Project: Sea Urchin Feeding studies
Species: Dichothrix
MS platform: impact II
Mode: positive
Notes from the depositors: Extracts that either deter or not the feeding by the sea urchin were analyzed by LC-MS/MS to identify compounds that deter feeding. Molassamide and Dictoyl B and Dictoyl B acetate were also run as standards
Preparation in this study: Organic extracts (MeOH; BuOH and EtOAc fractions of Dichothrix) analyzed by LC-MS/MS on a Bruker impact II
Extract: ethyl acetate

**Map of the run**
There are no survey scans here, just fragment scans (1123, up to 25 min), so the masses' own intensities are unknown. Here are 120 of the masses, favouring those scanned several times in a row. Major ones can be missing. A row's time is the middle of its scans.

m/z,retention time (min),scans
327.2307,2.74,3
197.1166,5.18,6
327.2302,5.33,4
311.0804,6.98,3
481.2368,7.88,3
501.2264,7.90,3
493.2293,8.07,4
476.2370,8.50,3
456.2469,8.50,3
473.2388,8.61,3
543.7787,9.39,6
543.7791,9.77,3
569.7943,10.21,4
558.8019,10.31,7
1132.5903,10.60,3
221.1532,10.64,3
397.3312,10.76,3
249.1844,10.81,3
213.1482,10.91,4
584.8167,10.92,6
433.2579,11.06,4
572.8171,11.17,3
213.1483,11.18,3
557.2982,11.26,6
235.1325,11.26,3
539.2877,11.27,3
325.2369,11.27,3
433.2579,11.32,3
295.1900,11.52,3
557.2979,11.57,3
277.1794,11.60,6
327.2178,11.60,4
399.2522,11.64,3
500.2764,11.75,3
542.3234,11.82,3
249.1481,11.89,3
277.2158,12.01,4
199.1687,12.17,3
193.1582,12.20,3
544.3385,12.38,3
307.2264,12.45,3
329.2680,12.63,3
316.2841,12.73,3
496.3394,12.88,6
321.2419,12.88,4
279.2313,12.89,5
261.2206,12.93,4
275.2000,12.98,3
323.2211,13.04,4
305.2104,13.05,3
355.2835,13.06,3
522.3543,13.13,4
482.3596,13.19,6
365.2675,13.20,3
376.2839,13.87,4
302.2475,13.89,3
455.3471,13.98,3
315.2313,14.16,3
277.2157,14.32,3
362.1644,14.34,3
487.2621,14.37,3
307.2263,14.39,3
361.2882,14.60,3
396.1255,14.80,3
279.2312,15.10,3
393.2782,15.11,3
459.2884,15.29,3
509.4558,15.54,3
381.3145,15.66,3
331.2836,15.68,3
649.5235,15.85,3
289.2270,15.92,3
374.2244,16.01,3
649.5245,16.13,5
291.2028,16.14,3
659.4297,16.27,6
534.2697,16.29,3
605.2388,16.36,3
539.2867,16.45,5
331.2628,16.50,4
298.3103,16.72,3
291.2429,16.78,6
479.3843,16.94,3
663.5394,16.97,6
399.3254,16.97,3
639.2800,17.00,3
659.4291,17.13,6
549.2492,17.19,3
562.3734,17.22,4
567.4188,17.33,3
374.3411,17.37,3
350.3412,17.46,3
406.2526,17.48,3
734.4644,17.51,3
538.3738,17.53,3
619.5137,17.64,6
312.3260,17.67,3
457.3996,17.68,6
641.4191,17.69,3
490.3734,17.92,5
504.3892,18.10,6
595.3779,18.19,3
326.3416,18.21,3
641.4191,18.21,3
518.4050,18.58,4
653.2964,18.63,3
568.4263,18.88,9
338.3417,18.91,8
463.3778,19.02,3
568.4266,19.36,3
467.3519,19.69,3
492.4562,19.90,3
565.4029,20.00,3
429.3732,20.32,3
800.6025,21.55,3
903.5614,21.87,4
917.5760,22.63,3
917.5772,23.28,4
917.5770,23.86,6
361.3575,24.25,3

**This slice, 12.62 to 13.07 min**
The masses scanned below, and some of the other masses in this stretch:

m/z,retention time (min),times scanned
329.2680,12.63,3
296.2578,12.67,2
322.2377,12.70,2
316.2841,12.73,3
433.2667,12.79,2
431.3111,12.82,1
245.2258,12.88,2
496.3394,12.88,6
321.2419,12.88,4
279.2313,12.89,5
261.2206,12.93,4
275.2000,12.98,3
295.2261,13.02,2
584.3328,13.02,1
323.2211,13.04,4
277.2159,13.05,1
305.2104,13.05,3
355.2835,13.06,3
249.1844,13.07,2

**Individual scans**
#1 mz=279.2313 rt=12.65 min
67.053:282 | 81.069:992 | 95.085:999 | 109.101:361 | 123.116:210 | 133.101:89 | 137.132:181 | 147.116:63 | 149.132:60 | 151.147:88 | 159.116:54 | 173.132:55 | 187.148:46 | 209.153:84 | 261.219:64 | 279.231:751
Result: Ion formula C18H31O2+; adduct and structure open. (p = 1.00). Likely class: Fatty Acyls.
Peak formulas, by exact mass:
  67.053 C5H7+
  81.069 C6H9+
  95.085 C7H11+
  109.101 C8H13+
  123.116 C9H15+
  133.101 C10H13+
  137.132 C10H17+
  147.116 C11H15+
  149.132 C11H17+
  151.147 C11H19+
  209.153 C13H21O2+ (C5H10 lost)
  279.231 C18H31O2+ precursor

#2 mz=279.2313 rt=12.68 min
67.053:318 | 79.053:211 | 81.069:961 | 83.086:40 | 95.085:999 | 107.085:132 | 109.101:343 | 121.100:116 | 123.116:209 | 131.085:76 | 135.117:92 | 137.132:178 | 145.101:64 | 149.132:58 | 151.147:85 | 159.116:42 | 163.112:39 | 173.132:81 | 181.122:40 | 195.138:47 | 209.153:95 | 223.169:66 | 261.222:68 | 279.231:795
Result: Ion formula C18H31O2+; adduct and structure open. (p = 1.00). Likely class: Fatty Acyls.
Peak formulas, by exact mass:
  67.053 C5H7+
  79.053 C6H7+
  81.069 C6H9+
  95.085 C7H11+
  107.085 C8H11+
  109.101 C8H13+
  121.100 C9H13+
  123.116 C9H15+
  131.085 C10H11+
  135.117 C10H15+
  137.132 C10H17+
  145.101 C11H13+
  149.132 C11H17+
  151.147 C11H19+
  181.122 C11H17O2+ (C7H14 lost)
  209.153 C13H21O2+ (C5H10 lost)
  223.169 C14H23O2+ (C4H8 lost)
  279.231 C18H31O2+ precursor

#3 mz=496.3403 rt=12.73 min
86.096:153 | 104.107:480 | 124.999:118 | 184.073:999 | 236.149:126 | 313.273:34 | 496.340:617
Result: [M+H]+ of LPC 16:0, C24H50NO7P (rule-based lipid annotation).
Peak formulas, by exact mass:
  86.096 C5H12N+
  104.107 C5H14NO+
  124.999 C2H6O4P+
  184.073 C5H15NO4P+
  496.340 C24H51NO7P+ precursor

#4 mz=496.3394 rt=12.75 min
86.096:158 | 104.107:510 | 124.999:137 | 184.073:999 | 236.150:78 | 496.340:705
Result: Level 3: LPC 16:0 | C24H50NO7P | [M+H]+.
Peak formulas, by exact mass:
  86.096 C5H12N+
  104.107 C5H14NO+
  124.999 C2H6O4P+
  184.073 C5H15NO4P+
  496.340 C24H51NO7P+ precursor

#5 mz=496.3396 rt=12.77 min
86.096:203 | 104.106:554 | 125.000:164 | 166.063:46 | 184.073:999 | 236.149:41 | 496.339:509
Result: Lipid: LPC 16:0 (C24H50NO7P, [M+H]+). Branching and the place of the chain on the backbone are not determined.
Peak formulas, by exact mass:
  86.096 C5H12N+
  104.106 C5H14NO+
  125.000 C2H6O4P+
  166.063 C5H13NO3P+
  184.073 C5H15NO4P+
  496.339 C24H51NO7P+ precursor

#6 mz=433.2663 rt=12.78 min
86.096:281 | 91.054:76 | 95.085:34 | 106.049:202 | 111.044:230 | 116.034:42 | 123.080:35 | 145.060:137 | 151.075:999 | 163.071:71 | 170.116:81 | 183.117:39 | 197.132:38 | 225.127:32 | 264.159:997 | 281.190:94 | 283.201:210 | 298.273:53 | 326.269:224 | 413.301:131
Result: Low-mass fragments fit 145.060 C5H9N2O3+, 111.044 C6H7O2+, 106.049 C3H8NO3+, 91.054 C7H7+, 86.096 C5H12N+.

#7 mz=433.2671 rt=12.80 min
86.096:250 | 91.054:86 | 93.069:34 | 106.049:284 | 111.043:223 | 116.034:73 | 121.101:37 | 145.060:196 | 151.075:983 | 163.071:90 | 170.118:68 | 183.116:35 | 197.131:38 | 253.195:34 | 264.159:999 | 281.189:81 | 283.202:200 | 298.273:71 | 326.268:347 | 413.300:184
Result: Low-mass fragments fit 170.118 C9H16NO2+, 145.060 C5H9N2O3+, 116.034 C4H6NO3+, 106.049 C3H8NO3+, 91.054 C7H7+, 86.096 C5H12N+. Ranked ion formulas (unconfirmed): C24H37N2O5+, score 0.11.

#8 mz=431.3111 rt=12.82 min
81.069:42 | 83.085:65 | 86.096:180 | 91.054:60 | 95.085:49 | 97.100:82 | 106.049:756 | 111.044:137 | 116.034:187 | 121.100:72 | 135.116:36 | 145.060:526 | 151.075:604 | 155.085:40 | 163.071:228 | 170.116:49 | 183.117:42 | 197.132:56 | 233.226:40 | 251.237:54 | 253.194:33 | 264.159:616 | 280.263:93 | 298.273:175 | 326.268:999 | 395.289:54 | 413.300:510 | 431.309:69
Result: Likely formula C22H42N2O6 ([M+H]+, ion C22H43N2O6+). (p = 0.94). Likely class: Carboxylic acids and derivatives.
Ranked candidates for C22H42N2O6 [M+H]+:
  N-3-hydroxy-13-methyl-hexadecanoyl glycyl-serine, CC(C)CCCCCCCCCCCC(O)CC(=O)NCC(=O)NC(CO)C(=O)O: 0.46
  CCCCCCCCCCCCCCC(O)CC(=O)NCC(=O)NC(CO)C(=O)O (in silico): 0.04
  something else: 0.50
Peak formulas, by exact mass:
  81.069 C6H9+
  83.085 C6H11+
  86.096 C5H12N+
  91.054 C7H7+
  95.085 C7H11+
  97.100 C7H13+
  106.049 C3H8NO3+
  111.044 C6H7O2+
  116.034 C4H6NO3+
  121.100 C9H13+
  145.060 C5H9N2O3+
  151.075 C9H11O2+
  163.071 C5H11N2O4+
  170.116 C9H16NO2+
  183.117 C14H15+
  197.132 C15H17+
  251.237 C17H31O+
  280.263 C18H34NO+
  298.273 C18H36NO2+
  326.268 C19H36NO3+
  395.289 C22H39N2O4+ (2 H2O lost)
  413.300 C22H41N2O5+ (H2O lost)
  431.309 C22H43N2O6+ precursor

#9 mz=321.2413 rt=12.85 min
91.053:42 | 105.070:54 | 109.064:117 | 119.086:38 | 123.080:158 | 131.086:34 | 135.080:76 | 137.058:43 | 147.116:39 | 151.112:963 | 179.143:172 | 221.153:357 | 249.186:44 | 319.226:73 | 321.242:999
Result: Ion formula C20H33O3+; adduct and structure open. (p = 1.00).
Peak formulas, by exact mass:
  91.053 C7H7+
  105.070 C8H9+
  109.064 C7H9O+
  123.080 C8H11O+
  135.080 C9H11O+
  137.058 C8H9O2+
  147.116 C11H15+
  151.112 C10H15O+
  179.143 C12H19O+
  221.153 C14H21O2+
  321.242 C20H33O3+ precursor

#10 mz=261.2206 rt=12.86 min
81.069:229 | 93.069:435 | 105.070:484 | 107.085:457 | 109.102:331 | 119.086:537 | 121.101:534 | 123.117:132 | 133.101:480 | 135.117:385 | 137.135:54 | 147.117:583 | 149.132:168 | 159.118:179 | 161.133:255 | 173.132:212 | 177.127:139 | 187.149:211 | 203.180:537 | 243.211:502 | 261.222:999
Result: Ion formula C18H29O+; adduct and structure open. (p = 1.00).
Peak formulas, by exact mass:
  81.069 C6H9+
  93.069 C7H9+
  105.070 C8H9+
  107.085 C8H11+
  109.102 C8H13+
  119.086 C9H11+
  121.101 C9H13+
  123.117 C9H15+
  133.101 C10H13+
  135.117 C10H15+
  147.117 C11H15+
  149.132 C11H17+
  173.132 C13H17+ (C5H12O lost)
  177.127 C12H17O+ (C6H12 lost)
  261.222 C18H29O+ precursor

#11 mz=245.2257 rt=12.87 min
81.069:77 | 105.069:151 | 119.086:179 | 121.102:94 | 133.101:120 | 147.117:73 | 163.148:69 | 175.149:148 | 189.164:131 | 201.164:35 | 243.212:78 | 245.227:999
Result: Ion formula C18H29+; adduct and structure open. (p = 0.97).
Peak formulas, by exact mass:
  81.069 C6H9+
  105.069 C8H9+
  119.086 C9H11+
  121.102 C9H13+
  133.101 C10H13+
  147.117 C11H15+ (C7H14 lost)
  163.148 C12H19+ (C6H10 lost)
  201.164 C15H21+ (C3H8 lost)
  245.227 C18H29+ precursor

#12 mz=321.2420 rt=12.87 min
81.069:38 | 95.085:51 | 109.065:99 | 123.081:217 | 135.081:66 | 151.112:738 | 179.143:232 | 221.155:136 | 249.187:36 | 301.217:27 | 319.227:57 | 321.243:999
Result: Ion formula C20H33O3+; adduct and structure open. (p = 1.00).
Ranked candidates for C20H32O3 [M+H]+:
  11-(3,4-dimethyl-5-propylfuran-2-yl)undec-10-enoic acid, CCCc1oc(C=CCCCCCCCCC(=O)O)c(C)c1C: 0.28
  something else: 0.72
Peak formulas, by exact mass:
  81.069 C6H9+
  95.085 C7H11+
  109.065 C7H9O+
  123.081 C8H11O+
  151.112 C10H15O+
  179.143 C12H19O+
  321.243 C20H33O3+ precursor

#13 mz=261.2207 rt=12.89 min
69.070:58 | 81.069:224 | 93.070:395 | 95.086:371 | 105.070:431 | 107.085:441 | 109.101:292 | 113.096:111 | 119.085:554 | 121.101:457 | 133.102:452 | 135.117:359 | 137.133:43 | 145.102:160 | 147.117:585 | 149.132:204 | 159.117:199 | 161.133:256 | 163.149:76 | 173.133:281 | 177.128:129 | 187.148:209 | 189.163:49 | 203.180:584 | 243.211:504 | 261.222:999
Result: Ion formula C18H29O+; adduct and structure open. (p = 1.00).
Peak formulas, by exact mass:
  69.070 C5H9+
  81.069 C6H9+
  93.070 C7H9+
  95.086 C7H11+
  105.070 C8H9+
  107.085 C8H11+
  109.101 C8H13+
  113.096 C7H13O+
  119.085 C9H11+
  121.101 C9H13+
  133.102 C10H13+
  135.117 C10H15+
  145.102 C11H13+
  147.117 C11H15+
  149.132 C11H17+
  159.117 C12H15+
  161.133 C12H17+
  173.133 C13H17+ (C5H12O lost)
  177.128 C12H17O+ (C6H12 lost)
  187.148 C14H19+ (C4H10O lost)
  189.163 C14H21+ (C4H8O lost)
  261.222 C18H29O+ precursor

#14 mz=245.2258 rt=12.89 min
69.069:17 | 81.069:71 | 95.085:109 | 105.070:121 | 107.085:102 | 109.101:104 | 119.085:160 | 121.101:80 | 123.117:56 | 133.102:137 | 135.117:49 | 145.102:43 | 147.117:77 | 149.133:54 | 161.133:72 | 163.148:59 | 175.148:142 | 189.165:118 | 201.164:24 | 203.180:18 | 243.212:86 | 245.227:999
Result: Ion formula C18H29+; adduct and structure open. (p = 1.00).
Peak formulas, by exact mass:
  69.069 C5H9+
  81.069 C6H9+
  95.085 C7H11+
  105.070 C8H9+
  107.085 C8H11+
  109.101 C8H13+
  119.085 C9H11+
  121.101 C9H13+
  123.117 C9H15+
  133.102 C10H13+
  135.117 C10H15+
  145.102 C11H13+
  147.117 C11H15+ (C7H14 lost)
  149.133 C11H17+ (C7H12 lost)
  161.133 C12H17+ (C6H12 lost)
  163.148 C12H19+ (C6H10 lost)
  175.148 C13H19+ (C5H10 lost)
  245.227 C18H29+ precursor

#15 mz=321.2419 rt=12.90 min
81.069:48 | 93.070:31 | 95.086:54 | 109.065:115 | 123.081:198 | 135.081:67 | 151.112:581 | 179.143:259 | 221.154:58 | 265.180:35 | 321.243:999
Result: Ion formula C20H33O3+; adduct and structure open. (p = 1.00).
Ranked candidates for C20H32O3 [M+H]+:
  11-(3,4-dimethyl-5-propylfuran-2-yl)undec-10-enoic acid, CCCc1oc(C=CCCCCCCCCC(=O)O)c(C)c1C: 0.28
  something else: 0.72
Peak formulas, by exact mass:
  81.069 C6H9+
  93.070 C7H9+
  95.086 C7H11+
  109.065 C7H9O+
  123.081 C8H11O+
  135.081 C9H11O+
  151.112 C10H15O+
  179.143 C12H19O+
  221.154 C14H21O2+
  321.243 C20H33O3+ precursor

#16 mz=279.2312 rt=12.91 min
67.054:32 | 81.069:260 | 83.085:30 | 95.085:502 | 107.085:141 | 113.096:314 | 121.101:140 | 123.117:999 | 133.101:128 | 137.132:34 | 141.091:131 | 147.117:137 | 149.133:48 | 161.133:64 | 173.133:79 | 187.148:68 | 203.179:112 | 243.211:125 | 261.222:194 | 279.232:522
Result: Ion formula C18H31O2+; adduct and structure open. (p = 0.98).
Peak formulas, by exact mass:
  81.069 C6H9+
  95.085 C7H11+
  107.085 C8H11+
  113.096 C7H13O+
  121.101 C9H13+
  123.117 C9H15+
  133.101 C10H13+
  141.091 C8H13O2+
  147.117 C11H15+
  149.133 C11H17+
  161.133 C12H17+
  203.179 C15H23+ (C3H8O2 lost)
  243.211 C18H27+ (2 H2O lost)
  279.232 C18H31O2+ precursor

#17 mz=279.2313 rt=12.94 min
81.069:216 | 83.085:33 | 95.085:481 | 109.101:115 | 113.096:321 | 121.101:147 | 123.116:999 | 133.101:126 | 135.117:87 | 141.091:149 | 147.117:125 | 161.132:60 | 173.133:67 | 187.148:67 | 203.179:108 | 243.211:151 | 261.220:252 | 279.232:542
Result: Ion formula C18H31O2+; adduct and structure open. (p = 0.98).
Peak formulas, by exact mass:
  81.069 C6H9+
  95.085 C7H11+
  109.101 C8H13+
  113.096 C7H13O+
  121.101 C9H13+
  123.116 C9H15+
  133.101 C10H13+
  135.117 C10H15+
  141.091 C8H13O2+
  147.117 C11H15+
  161.132 C12H17+
  203.179 C15H23+ (C3H8O2 lost)
  243.211 C18H27+ (2 H2O lost)
  261.220 C18H29O+ (H2O lost)
  279.232 C18H31O2+ precursor

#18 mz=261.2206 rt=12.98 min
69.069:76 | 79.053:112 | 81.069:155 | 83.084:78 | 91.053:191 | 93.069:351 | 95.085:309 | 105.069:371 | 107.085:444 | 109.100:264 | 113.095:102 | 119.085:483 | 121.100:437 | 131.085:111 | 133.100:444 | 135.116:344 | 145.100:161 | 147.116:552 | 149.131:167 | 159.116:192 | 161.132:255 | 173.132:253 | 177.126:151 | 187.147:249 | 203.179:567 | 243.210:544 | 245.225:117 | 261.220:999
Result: Ion formula C18H29O+; adduct and structure open. (p = 1.00).
Peak formulas, by exact mass:
  69.069 C5H9+
  79.053 C6H7+
  81.069 C6H9+
  83.084 C6H11+
  91.053 C7H7+
  93.069 C7H9+
  95.085 C7H11+
  105.069 C8H9+
  107.085 C8H11+
  109.100 C8H13+
  113.095 C7H13O+
  119.085 C9H11+
  121.100 C9H13+
  131.085 C10H11+
  133.100 C10H13+
  135.116 C10H15+
  145.100 C11H13+
  147.116 C11H15+
  149.131 C11H17+
  159.116 C12H15+
  161.132 C12H17+
  173.132 C13H17+ (C5H12O lost)
  177.126 C12H17O+ (C6H12 lost)
  187.147 C14H19+ (C4H10O lost)
  203.179 C15H23+ (C3H6O lost)
  243.210 C18H27+ (H2O lost)
  261.220 C18H29O+ precursor

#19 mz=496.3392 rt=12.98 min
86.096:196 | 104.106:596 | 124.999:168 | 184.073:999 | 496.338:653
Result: Lipid: LPC 16:0 (C24H50NO7P, [M+H]+).
Peak formulas, by exact mass:
  86.096 C5H12N+
  104.106 C5H14NO+
  124.999 C2H6O4P+
  184.073 C5H15NO4P+
  496.338 C24H51NO7P+ precursor

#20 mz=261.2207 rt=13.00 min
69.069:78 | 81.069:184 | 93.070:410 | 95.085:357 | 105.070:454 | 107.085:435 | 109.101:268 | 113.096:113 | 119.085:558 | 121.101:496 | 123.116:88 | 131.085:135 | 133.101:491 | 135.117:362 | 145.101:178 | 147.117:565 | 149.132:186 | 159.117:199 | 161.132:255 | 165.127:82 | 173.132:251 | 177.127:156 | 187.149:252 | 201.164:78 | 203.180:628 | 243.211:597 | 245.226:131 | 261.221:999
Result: Ion formula C18H29O+; adduct and structure open. (p = 1.00).
Peak formulas, by exact mass:
  69.069 C5H9+
  81.069 C6H9+
  93.070 C7H9+
  95.085 C7H11+
  105.070 C8H9+
  107.085 C8H11+
  109.101 C8H13+
  113.096 C7H13O+
  119.085 C9H11+
  121.101 C9H13+
  123.116 C9H15+
  131.085 C10H11+
  133.101 C10H13+
  135.117 C10H15+
  145.101 C11H13+
  147.117 C11H15+
  149.132 C11H17+
  159.117 C12H15+
  161.132 C12H17+
  165.127 C11H17O+ (C7H12 lost)
  173.132 C13H17+ (C5H12O lost)
  177.127 C12H17O+ (C6H12 lost)
  187.149 C14H19+ (C4H10O lost)
  201.164 C15H21+ (C3H8O lost)
  203.180 C15H23+ (C3H6O lost)
  243.211 C18H27+ (H2O lost)
  261.221 C18H29O+ precursor

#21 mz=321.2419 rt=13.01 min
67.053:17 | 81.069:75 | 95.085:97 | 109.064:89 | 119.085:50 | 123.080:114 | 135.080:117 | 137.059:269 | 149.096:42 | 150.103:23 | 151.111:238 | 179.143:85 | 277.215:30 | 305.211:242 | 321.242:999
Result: Ion formula C20H33O3+; adduct and structure open. (p = 0.99).
Peak formulas, by exact mass:
  67.053 C5H7+
  81.069 C6H9+
  95.085 C7H11+
  109.064 C7H9O+
  119.085 C9H11+
  123.080 C8H11O+
  135.080 C9H11O+
  137.059 C8H9O2+
  149.096 C10H13O+
  151.111 C10H15O+
  179.143 C12H19O+
  277.215 C18H29O2+ (C2H4O lost)
  305.211 C19H29O3+ (CH4 lost)
  321.242 C20H33O3+ precursor

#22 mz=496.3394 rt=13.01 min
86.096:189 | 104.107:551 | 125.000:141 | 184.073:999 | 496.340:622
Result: [M+H]+ of LPC 16:0, C24H50NO7P (rule-based lipid annotation).
Peak formulas, by exact mass:
  86.096 C5H12N+
  104.107 C5H14NO+
  125.000 C2H6O4P+
  184.073 C5H15NO4P+
  496.340 C24H51NO7P+ precursor

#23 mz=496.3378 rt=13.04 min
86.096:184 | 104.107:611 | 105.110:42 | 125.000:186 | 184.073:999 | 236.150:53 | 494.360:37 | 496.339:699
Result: [M+H]+ of LPC 16:0, C24H50NO7P (rule-based lipid annotation).
Peak formulas, by exact mass:
  86.096 C5H12N+
  104.107 C5H14NO+
  125.000 C2H6O4P+
  184.073 C5H15NO4P+
  496.339 C24H51NO7P+ precursor

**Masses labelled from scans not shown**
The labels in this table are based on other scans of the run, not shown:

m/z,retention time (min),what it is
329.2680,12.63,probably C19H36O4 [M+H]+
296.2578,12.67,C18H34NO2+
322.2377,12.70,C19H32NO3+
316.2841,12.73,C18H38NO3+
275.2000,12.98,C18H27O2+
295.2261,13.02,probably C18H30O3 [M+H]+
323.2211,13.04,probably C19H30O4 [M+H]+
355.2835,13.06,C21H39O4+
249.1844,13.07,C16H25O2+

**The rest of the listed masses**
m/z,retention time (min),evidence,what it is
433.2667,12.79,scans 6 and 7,no label
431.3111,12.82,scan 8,probably C22H42N2O6 [M+H]+
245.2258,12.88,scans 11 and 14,C18H29+
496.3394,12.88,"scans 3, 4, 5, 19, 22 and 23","LPC 16:0, C24H50NO7P [M+H]+"
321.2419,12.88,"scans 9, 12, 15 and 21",C20H33O3+
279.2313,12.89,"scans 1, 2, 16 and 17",C18H31O2+
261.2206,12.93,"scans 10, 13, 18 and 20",C18H29O+
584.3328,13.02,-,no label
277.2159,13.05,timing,probably [M+H-H2O]+ of the molecule that gives 295.2261 (C18H30O3)
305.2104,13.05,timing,probably [M+H-H2O]+ of the molecule that gives 323.2211 (C19H30O4)

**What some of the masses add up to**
- At 13.02 min, 2 masses probably come from one molecule, C18H30O3: 295.2261 [M+H]+ and 277.2159 [M+H-H2O]+.
- At 13.04 min, 2 masses probably come from one molecule, C19H30O4: 323.2211 [M+H]+ and 305.2104 [M+H-H2O]+.